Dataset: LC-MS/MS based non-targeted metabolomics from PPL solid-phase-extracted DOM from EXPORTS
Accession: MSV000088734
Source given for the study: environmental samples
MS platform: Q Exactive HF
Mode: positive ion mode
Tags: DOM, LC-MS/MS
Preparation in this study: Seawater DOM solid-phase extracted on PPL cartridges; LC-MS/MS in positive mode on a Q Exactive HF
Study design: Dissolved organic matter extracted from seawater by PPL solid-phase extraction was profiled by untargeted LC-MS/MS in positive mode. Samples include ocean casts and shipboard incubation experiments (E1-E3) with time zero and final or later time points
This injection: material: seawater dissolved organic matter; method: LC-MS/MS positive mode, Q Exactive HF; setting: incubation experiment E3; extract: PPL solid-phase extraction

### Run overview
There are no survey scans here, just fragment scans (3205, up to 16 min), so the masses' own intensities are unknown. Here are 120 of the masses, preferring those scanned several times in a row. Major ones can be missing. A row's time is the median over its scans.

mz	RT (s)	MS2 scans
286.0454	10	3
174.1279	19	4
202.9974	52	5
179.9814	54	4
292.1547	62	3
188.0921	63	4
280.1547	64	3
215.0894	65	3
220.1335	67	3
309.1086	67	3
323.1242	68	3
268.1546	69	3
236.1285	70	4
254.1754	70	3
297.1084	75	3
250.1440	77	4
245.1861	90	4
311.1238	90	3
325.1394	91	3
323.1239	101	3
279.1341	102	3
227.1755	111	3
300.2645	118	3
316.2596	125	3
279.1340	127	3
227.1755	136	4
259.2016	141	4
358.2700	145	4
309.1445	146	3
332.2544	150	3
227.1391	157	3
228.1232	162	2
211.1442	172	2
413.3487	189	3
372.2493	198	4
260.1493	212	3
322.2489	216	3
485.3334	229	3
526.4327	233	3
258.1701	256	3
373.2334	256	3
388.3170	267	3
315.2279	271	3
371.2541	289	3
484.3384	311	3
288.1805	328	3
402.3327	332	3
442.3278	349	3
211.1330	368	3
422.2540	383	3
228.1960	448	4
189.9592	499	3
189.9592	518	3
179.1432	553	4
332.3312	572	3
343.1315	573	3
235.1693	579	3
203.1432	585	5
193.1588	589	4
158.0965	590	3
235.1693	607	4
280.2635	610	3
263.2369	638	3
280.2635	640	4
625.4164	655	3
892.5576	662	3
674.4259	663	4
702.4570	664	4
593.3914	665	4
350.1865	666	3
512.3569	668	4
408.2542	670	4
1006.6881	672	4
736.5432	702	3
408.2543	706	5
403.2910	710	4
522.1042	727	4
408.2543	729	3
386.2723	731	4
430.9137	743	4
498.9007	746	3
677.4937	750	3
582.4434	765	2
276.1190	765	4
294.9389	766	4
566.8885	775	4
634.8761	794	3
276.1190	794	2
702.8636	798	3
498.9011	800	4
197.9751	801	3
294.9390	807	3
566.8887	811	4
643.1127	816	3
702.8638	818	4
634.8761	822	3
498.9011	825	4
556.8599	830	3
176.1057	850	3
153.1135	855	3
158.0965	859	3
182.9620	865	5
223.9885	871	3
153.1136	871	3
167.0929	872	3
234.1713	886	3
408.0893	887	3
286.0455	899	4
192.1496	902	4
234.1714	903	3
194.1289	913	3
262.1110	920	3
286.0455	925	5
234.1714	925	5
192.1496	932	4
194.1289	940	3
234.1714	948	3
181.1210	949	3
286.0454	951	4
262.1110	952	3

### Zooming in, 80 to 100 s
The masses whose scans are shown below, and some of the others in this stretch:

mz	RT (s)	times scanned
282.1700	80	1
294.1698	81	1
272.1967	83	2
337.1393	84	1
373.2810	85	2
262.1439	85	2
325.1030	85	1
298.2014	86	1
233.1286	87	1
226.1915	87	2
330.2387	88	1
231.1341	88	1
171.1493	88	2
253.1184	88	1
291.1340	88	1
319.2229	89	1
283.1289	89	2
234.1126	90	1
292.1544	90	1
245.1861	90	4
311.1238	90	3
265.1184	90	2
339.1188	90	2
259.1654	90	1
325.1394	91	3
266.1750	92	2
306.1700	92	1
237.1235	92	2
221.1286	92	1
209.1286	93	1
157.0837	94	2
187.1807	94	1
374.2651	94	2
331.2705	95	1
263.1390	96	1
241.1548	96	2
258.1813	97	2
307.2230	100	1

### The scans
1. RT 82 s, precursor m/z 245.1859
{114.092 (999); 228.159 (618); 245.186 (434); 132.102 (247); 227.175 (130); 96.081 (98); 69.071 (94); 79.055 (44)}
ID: Likely N-(6-aminohexanoyl)-6-aminohexanoic acid, NCCCCCC(=O)NCCCCCC(=O)O (C12H24N2O3, [M+H]+). Estimated probability 0.74. Likely class: Fatty Acyls.
Fragment ions:
245.186 = C12H25N2O3+ precursor
228.159 = C12H22NO3+
227.175 = C12H23N2O2+
132.102 = C6H14NO2+ (piece *NCCCCCC(=O)O)
114.092 = C6H12NO+ (piece *C(=O)CCCCCN)
96.081 = C6H10N+
79.055 = C6H7+
69.071 = C5H9+
Candidates for C12H24N2O3 [M+H]+, with the chance of each:
N-(6-aminohexanoyl)-6-aminohexanoic acid, NCCCCCC(=O)NCCCCCC(=O)O, p=0.74
other, p=0.26

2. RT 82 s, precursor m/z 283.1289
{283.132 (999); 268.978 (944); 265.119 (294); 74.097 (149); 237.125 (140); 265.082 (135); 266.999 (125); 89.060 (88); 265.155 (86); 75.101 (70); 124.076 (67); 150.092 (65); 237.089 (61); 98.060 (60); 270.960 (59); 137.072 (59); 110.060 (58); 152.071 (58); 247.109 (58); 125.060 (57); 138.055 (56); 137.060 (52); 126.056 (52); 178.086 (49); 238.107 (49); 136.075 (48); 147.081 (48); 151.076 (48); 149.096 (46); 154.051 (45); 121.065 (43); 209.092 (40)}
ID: Precursor loses H2O to 265.119, CH2O2 to 237.125. By mass alone: 152.071 C8H10NO2+, 151.076 C9H11O2+, 150.092 C9H12NO+, 138.055 C7H8NO2+, 137.072 C7H9N2O+, 137.060 C8H9O2+, 126.056 C6H8NO2+, 125.060 C7H9O2+, 124.076 C7H10NO+, 110.060 C6H8NO+, 98.060 C5H8NO+, 89.060 C4H9O2+, 74.097 C4H12N+.

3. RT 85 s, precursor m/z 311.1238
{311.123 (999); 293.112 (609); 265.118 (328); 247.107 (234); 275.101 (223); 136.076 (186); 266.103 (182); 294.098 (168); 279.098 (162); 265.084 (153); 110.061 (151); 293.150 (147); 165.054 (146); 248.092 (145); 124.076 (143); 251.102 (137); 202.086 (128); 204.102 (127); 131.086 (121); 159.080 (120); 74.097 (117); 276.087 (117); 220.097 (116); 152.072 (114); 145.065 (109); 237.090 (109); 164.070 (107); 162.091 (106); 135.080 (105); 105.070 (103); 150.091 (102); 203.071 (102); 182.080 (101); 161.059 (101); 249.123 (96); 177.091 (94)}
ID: Tentative composition C14H19N2O6+. Estimated probability 0.60.
Fragment ions:
311.123 = C14H19N2O6+ precursor
294.098 = C14H16NO6+
279.098 = C13H15N2O5+
266.103 = C13H16NO5+
265.084 = C12H13N2O5+
249.123 = C13H17N2O3+
248.092 = C13H14NO4+
220.097 = C12H14NO3+
204.102 = C12H14NO2+
203.071 = C12H11O3+
202.086 = C12H12NO2+
177.091 = C11H13O2+
165.054 = C9H9O3+
164.070 = C9H10NO2+
162.091 = C10H12NO+
159.080 = C11H11O+
152.072 = C8H10NO2+
150.091 = C9H12NO+
145.065 = C10H9O+
136.076 = C8H10NO+
135.080 = C9H11O+
131.086 = C10H11+
124.076 = C7H10NO+
110.061 = C6H8NO+
105.070 = C8H9+
74.097 = C4H12N+

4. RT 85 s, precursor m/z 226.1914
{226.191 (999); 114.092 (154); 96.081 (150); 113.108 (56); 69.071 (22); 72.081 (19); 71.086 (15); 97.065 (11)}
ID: Likely formula C12H23N3O ([M+H]+, ion C12H24N3O+). Estimated probability 0.76.
Fragment ions:
226.191 = C12H24N3O+ precursor
114.092 = C6H12NO+
113.108 = C6H13N2+
97.065 = C6H9O+
96.081 = C6H10N+
72.081 = C4H10N+
71.086 = C5H11+
69.071 = C5H9+

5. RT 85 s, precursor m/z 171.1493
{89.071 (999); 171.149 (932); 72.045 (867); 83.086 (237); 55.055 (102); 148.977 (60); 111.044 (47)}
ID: Likely formula C9H18N2O ([M+H]+, ion C9H19N2O+). Estimated probability 0.90.
Fragment ions:
171.149 = C9H19N2O+ precursor
89.071 = C3H9N2O+
83.086 = C6H11+
72.045 = C3H6NO+
55.055 = C4H7+
Candidates for C9H18N2O [M+H]+, with the chance of each:
3-Cyclohexyl-1,1-dimethylurea, CN(C)C(=O)NC1CCCCC1, p=0.14
other, p=0.86

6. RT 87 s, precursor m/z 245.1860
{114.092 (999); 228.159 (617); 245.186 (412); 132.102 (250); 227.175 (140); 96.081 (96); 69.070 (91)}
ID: Likely N-(6-aminohexanoyl)-6-aminohexanoic acid, NCCCCCC(=O)NCCCCCC(=O)O (C12H24N2O3, [M+H]+). Estimated probability 0.74. Likely class: Fatty Acyls.
Fragment ions:
245.186 = C12H25N2O3+ precursor
228.159 = C12H22NO3+
227.175 = C12H23N2O2+
132.102 = C6H14NO2+ (piece *NCCCCCC(=O)O)
114.092 = C6H12NO+ (piece *C(=O)CCCCCN)
96.081 = C6H10N+
69.070 = C5H9+
Candidates for C12H24N2O3 [M+H]+, with the chance of each:
N-(6-aminohexanoyl)-6-aminohexanoic acid, NCCCCCC(=O)NCCCCCC(=O)O, p=0.74
other, p=0.26

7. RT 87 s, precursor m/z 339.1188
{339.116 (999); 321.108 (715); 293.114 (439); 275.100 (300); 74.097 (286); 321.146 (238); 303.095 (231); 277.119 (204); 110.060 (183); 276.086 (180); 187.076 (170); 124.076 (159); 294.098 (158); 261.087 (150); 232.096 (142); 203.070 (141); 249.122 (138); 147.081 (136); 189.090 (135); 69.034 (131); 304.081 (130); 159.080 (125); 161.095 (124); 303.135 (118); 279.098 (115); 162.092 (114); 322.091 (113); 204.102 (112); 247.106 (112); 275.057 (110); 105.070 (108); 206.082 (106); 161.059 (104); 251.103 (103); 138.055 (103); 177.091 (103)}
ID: Precursor loses CH3NO to 294.098, CH2O2 to 293.114, C2H4O2 to 279.098. By mass alone: 138.055 C7H8NO2+, 124.076 C7H10NO+, 110.060 C6H8NO+, 105.070 C8H9+, 74.097 C4H12N+, 69.034 C4H5O+.

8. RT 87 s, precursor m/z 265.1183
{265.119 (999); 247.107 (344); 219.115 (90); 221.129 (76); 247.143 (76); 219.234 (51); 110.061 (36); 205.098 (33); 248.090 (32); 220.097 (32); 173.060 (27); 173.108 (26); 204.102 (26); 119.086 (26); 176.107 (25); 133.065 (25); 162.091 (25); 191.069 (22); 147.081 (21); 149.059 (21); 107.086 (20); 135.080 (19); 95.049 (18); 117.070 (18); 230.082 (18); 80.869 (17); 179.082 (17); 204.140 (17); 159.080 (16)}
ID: The ion is C13H17N2O4+.

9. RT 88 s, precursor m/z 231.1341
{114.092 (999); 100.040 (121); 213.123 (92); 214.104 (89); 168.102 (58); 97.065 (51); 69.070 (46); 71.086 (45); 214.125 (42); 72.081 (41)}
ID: The ion is C10H19N2O4+. Estimated probability 1.00.
Fragment ions:
168.102 = C9H14NO2+
114.092 = C6H12NO+
100.040 = C4H6NO2+
97.065 = C6H9O+
72.081 = C4H10N+
71.086 = C5H11+
69.070 = C5H9+
Candidates for C10H18N2O4 [M+H]+, with the chance of each:
4-[(6-amino-6-oxohexyl)amino]-4-oxobutanoic acid, NC(=O)CCCCCNC(=O)CCC(=O)O, p=0.18
other, p=0.82

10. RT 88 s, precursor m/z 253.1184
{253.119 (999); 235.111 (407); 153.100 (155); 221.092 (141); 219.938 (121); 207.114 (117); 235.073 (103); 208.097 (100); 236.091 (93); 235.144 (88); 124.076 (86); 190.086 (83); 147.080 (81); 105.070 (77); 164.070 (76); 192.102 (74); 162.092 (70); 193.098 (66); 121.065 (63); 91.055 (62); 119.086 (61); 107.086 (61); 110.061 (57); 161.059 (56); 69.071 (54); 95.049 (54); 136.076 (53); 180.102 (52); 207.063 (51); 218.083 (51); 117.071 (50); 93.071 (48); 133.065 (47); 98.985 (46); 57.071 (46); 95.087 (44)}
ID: Tentative composition C12H17N2O4+. Estimated probability 0.89.
Fragment ions:
253.119 = C12H17N2O4+ precursor
221.092 = C11H13N2O3+
208.097 = C11H14NO3+
207.114 = C11H15N2O2+
193.098 = C10H13N2O2+
192.102 = C11H14NO2+
190.086 = C11H12NO2+
180.102 = C10H14NO2+
164.070 = C9H10NO2+
162.092 = C10H12NO+
161.059 = C10H9O2+
147.080 = C10H11O+
136.076 = C8H10NO+
133.065 = C9H9O+
124.076 = C7H10NO+
121.065 = C8H9O+
119.086 = C9H11+
117.071 = C9H9+
110.061 = C6H8NO+
107.086 = C8H11+
105.070 = C8H9+
95.087 = C7H11+
95.049 = C6H7O+
93.071 = C7H9+
91.055 = C7H7+
69.071 = C5H9+
57.071 = C4H9+
Candidates for C12H16N2O4 [M+H]+, with the chance of each:
CN1C(=O)NC(=O)C(C)(C2=CC(O)CCC2)C1=O, p=0.19
3-[4-(2,5-dioxopyrrolidin-3-yl)butyl]pyrrolidine-2,5-dione, O=C1CC(CCCCC2CC(=O)NC2=O)C(=O)N1, p=0.05
3-Hydroxyhexobarbital, CN1C(=O)N(O)C(=O)C(C)(C2=CCCCC2)C1=O, p=0.04
other, p=0.72

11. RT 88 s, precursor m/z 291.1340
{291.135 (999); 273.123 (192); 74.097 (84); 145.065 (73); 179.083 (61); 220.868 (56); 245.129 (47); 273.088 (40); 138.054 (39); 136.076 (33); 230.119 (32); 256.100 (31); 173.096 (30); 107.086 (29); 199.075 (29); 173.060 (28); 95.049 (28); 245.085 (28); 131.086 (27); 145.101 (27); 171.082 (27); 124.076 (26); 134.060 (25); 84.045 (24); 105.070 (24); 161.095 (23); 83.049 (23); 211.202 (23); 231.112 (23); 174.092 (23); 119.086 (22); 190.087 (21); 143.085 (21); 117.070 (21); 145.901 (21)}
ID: Likely formula C15H18N2O4 ([M+H]+, ion C15H19N2O4+). Estimated probability 0.72.
Fragment ions:
291.135 = C15H19N2O4+ precursor
245.129 = C14H17N2O2+
230.119 = C14H16NO2+
199.075 = C13H11O2+
190.087 = C11H12NO2+
179.083 = C9H11N2O2+
174.092 = C11H12NO+
173.096 = C12H13O+
173.060 = C11H9O2+
171.082 = C12H11O+
145.101 = C11H13+
145.065 = C10H9O+
143.085 = C11H11+
136.076 = C8H10NO+
134.060 = C8H8NO+
131.086 = C10H11+
124.076 = C7H10NO+
119.086 = C9H11+
117.070 = C9H9+
107.086 = C8H11+
105.070 = C8H9+
95.049 = C6H7O+
84.045 = C4H6NO+
83.049 = C5H7O+
74.097 = C4H12N+

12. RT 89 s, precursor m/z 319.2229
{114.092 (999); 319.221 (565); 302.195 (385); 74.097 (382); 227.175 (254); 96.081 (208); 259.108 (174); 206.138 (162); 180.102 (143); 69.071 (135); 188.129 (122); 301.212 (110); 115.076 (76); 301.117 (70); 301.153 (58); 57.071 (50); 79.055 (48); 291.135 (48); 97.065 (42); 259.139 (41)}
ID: Precursor loses H2O to 301.212. By mass alone: 115.076 C6H11O2+, 114.092 C6H12NO+, 96.081 C6H10N+, 74.097 C4H12N+.

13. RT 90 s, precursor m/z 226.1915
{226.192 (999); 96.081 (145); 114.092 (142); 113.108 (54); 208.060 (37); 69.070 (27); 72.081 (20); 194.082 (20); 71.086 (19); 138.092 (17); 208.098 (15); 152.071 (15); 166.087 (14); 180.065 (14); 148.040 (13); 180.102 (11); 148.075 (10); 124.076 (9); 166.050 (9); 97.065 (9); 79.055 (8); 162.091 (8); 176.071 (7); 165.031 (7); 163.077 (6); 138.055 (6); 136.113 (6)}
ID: Likely formula C12H23N3O ([M+H]+, ion C12H24N3O+). This scan alone may not settle the call. Estimated probability 0.71.
Fragment ions:
226.192 = C12H24N3O+ precursor
138.092 = C8H12NO+
136.113 = C9H14N+
124.076 = C7H10NO+
114.092 = C6H12NO+
113.108 = C6H13N2+
97.065 = C6H9O+
96.081 = C6H10N+
79.055 = C6H7+
72.081 = C4H10N+
71.086 = C5H11+
69.070 = C5H9+

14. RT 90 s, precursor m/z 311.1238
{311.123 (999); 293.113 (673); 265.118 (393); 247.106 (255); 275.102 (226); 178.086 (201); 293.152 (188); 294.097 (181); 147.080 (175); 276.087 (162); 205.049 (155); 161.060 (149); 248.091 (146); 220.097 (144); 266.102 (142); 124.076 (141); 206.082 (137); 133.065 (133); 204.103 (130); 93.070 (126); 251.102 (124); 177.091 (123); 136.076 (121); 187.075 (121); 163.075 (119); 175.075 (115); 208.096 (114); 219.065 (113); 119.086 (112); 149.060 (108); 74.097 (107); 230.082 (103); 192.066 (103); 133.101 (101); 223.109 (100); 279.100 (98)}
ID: Likely formula C14H18N2O6 ([M+H]+, ion C14H19N2O6+). Estimated probability 0.84.
Fragment ions:
311.123 = C14H19N2O6+ precursor
266.102 = C13H16NO5+
265.118 = C13H17N2O4+
230.082 = C13H12NO3+
223.109 = C11H15N2O3+
220.097 = C12H14NO3+
206.082 = C11H12NO3+
204.103 = C12H14NO2+
192.066 = C10H10NO3+
187.075 = C12H11O2+
178.086 = C10H12NO2+
177.091 = C11H13O2+
163.075 = C10H11O2+
161.060 = C10H9O2+
149.060 = C9H9O2+
147.080 = C10H11O+
136.076 = C8H10NO+
133.101 = C10H13+
133.065 = C9H9O+
124.076 = C7H10NO+
119.086 = C9H11+
93.070 = C7H9+
74.097 = C4H12N+
Candidates for C14H18N2O6 [M+H]+, with the chance of each:
NC(=O)CCC(NC(Cc1ccc(O)cc1)C(=O)O)C(=O)O, p=0.32
Glutamyltyrosine, NC(CCC(=O)NC(Cc1ccc(O)cc1)C(=O)O)C(=O)O, p=0.04
other, p=0.64

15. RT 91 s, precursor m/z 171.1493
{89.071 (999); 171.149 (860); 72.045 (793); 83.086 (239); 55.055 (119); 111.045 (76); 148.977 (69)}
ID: Likely formula C9H18N2O ([M+H]+, ion C9H19N2O+). Estimated probability 0.89.
Fragment ions:
171.149 = C9H19N2O+ precursor
89.071 = C3H9N2O+
83.086 = C6H11+
72.045 = C3H6NO+
55.055 = C4H7+
Candidates for C9H18N2O [M+H]+, with the chance of each:
3-Cyclohexyl-1,1-dimethylurea, CN(C)C(=O)NC1CCCCC1, p=0.14
other, p=0.86

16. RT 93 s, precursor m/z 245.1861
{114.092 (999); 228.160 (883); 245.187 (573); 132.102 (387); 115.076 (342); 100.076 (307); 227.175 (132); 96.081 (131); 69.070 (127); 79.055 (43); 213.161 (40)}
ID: Likely formula C12H24N2O3 ([M+H]+, ion C12H25N2O3+). Estimated probability 0.98. Likely class: Fatty Acyls.
Fragment ions:
245.187 = C12H25N2O3+ precursor
228.160 = C12H22NO3+
227.175 = C12H23N2O2+
213.161 = C11H21N2O2+
132.102 = C6H14NO2+
115.076 = C6H11O2+
114.092 = C6H12NO+
100.076 = C5H10NO+
96.081 = C6H10N+
79.055 = C6H7+
69.070 = C5H9+
Candidates for C12H24N2O3 [M+H]+, with the chance of each:
N-(6-aminohexanoyl)-6-aminohexanoic acid, NCCCCCC(=O)NCCCCCC(=O)O, p=0.43
other, p=0.57

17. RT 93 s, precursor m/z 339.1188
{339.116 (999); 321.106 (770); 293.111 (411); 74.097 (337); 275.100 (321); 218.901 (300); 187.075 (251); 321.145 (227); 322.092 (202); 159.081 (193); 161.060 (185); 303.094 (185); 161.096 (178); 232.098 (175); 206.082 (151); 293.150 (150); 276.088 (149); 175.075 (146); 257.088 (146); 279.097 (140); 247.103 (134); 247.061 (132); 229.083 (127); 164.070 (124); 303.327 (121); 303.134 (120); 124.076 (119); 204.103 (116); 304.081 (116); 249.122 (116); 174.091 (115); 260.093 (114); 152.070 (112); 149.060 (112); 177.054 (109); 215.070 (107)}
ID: By mass alone: 174.091 C11H12NO+, 159.081 C11H11O+, 124.076 C7H10NO+, 74.097 C4H12N+.

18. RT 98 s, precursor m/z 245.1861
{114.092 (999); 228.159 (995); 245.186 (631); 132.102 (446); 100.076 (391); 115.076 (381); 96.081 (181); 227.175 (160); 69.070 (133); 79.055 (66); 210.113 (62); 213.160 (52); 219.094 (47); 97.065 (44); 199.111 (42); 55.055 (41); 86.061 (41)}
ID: Likely formula C12H24N2O3 ([M+H]+, ion C12H25N2O3+). Estimated probability 0.97. Likely class: Fatty Acyls.
Fragment ions:
245.186 = C12H25N2O3+ precursor
228.159 = C12H22NO3+
213.160 = C11H21N2O2+
132.102 = C6H14NO2+
115.076 = C6H11O2+
114.092 = C6H12NO+
100.076 = C5H10NO+
97.065 = C6H9O+
96.081 = C6H10N+
86.061 = C4H8NO+
79.055 = C6H7+
69.070 = C5H9+
55.055 = C4H7+
Candidates for C12H24N2O3 [M+H]+, with the chance of each:
N-(6-aminohexanoyl)-6-aminohexanoic acid, NCCCCCC(=O)NCCCCCC(=O)O, p=0.43
other, p=0.57

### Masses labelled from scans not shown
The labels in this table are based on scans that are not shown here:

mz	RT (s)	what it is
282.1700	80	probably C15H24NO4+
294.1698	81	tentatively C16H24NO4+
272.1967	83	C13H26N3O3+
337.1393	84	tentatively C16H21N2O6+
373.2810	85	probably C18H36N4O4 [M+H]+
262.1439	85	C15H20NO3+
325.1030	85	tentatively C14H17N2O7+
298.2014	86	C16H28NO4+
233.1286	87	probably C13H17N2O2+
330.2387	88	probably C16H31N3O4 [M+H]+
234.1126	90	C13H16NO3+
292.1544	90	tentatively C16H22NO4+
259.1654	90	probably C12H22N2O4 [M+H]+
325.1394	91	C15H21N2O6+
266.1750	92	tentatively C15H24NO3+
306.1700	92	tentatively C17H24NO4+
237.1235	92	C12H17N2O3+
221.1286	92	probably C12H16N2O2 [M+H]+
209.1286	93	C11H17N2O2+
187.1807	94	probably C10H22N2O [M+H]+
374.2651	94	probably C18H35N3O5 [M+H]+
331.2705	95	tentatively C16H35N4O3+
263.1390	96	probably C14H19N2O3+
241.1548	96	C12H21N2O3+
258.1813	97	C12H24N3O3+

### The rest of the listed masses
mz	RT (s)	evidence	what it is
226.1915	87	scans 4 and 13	probably C12H23N3O [M+H]+
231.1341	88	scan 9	C10H19N2O4+
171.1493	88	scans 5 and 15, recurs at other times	probably C9H18N2O [M+H]+ (perhaps background, or a peak's tail)
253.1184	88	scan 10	tentatively C12H17N2O4+
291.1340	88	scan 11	probably C15H18N2O4 [M+H]+
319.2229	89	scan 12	unassigned
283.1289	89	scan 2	unassigned
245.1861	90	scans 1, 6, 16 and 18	likely N-(6-aminohexanoyl)-6-aminohexanoic acid, C12H24N2O3 [M+H]+, usually a lab contaminant
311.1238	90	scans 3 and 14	probably C14H18N2O6 [M+H]+
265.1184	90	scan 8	probably C13H17N2O4+
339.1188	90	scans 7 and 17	unassigned
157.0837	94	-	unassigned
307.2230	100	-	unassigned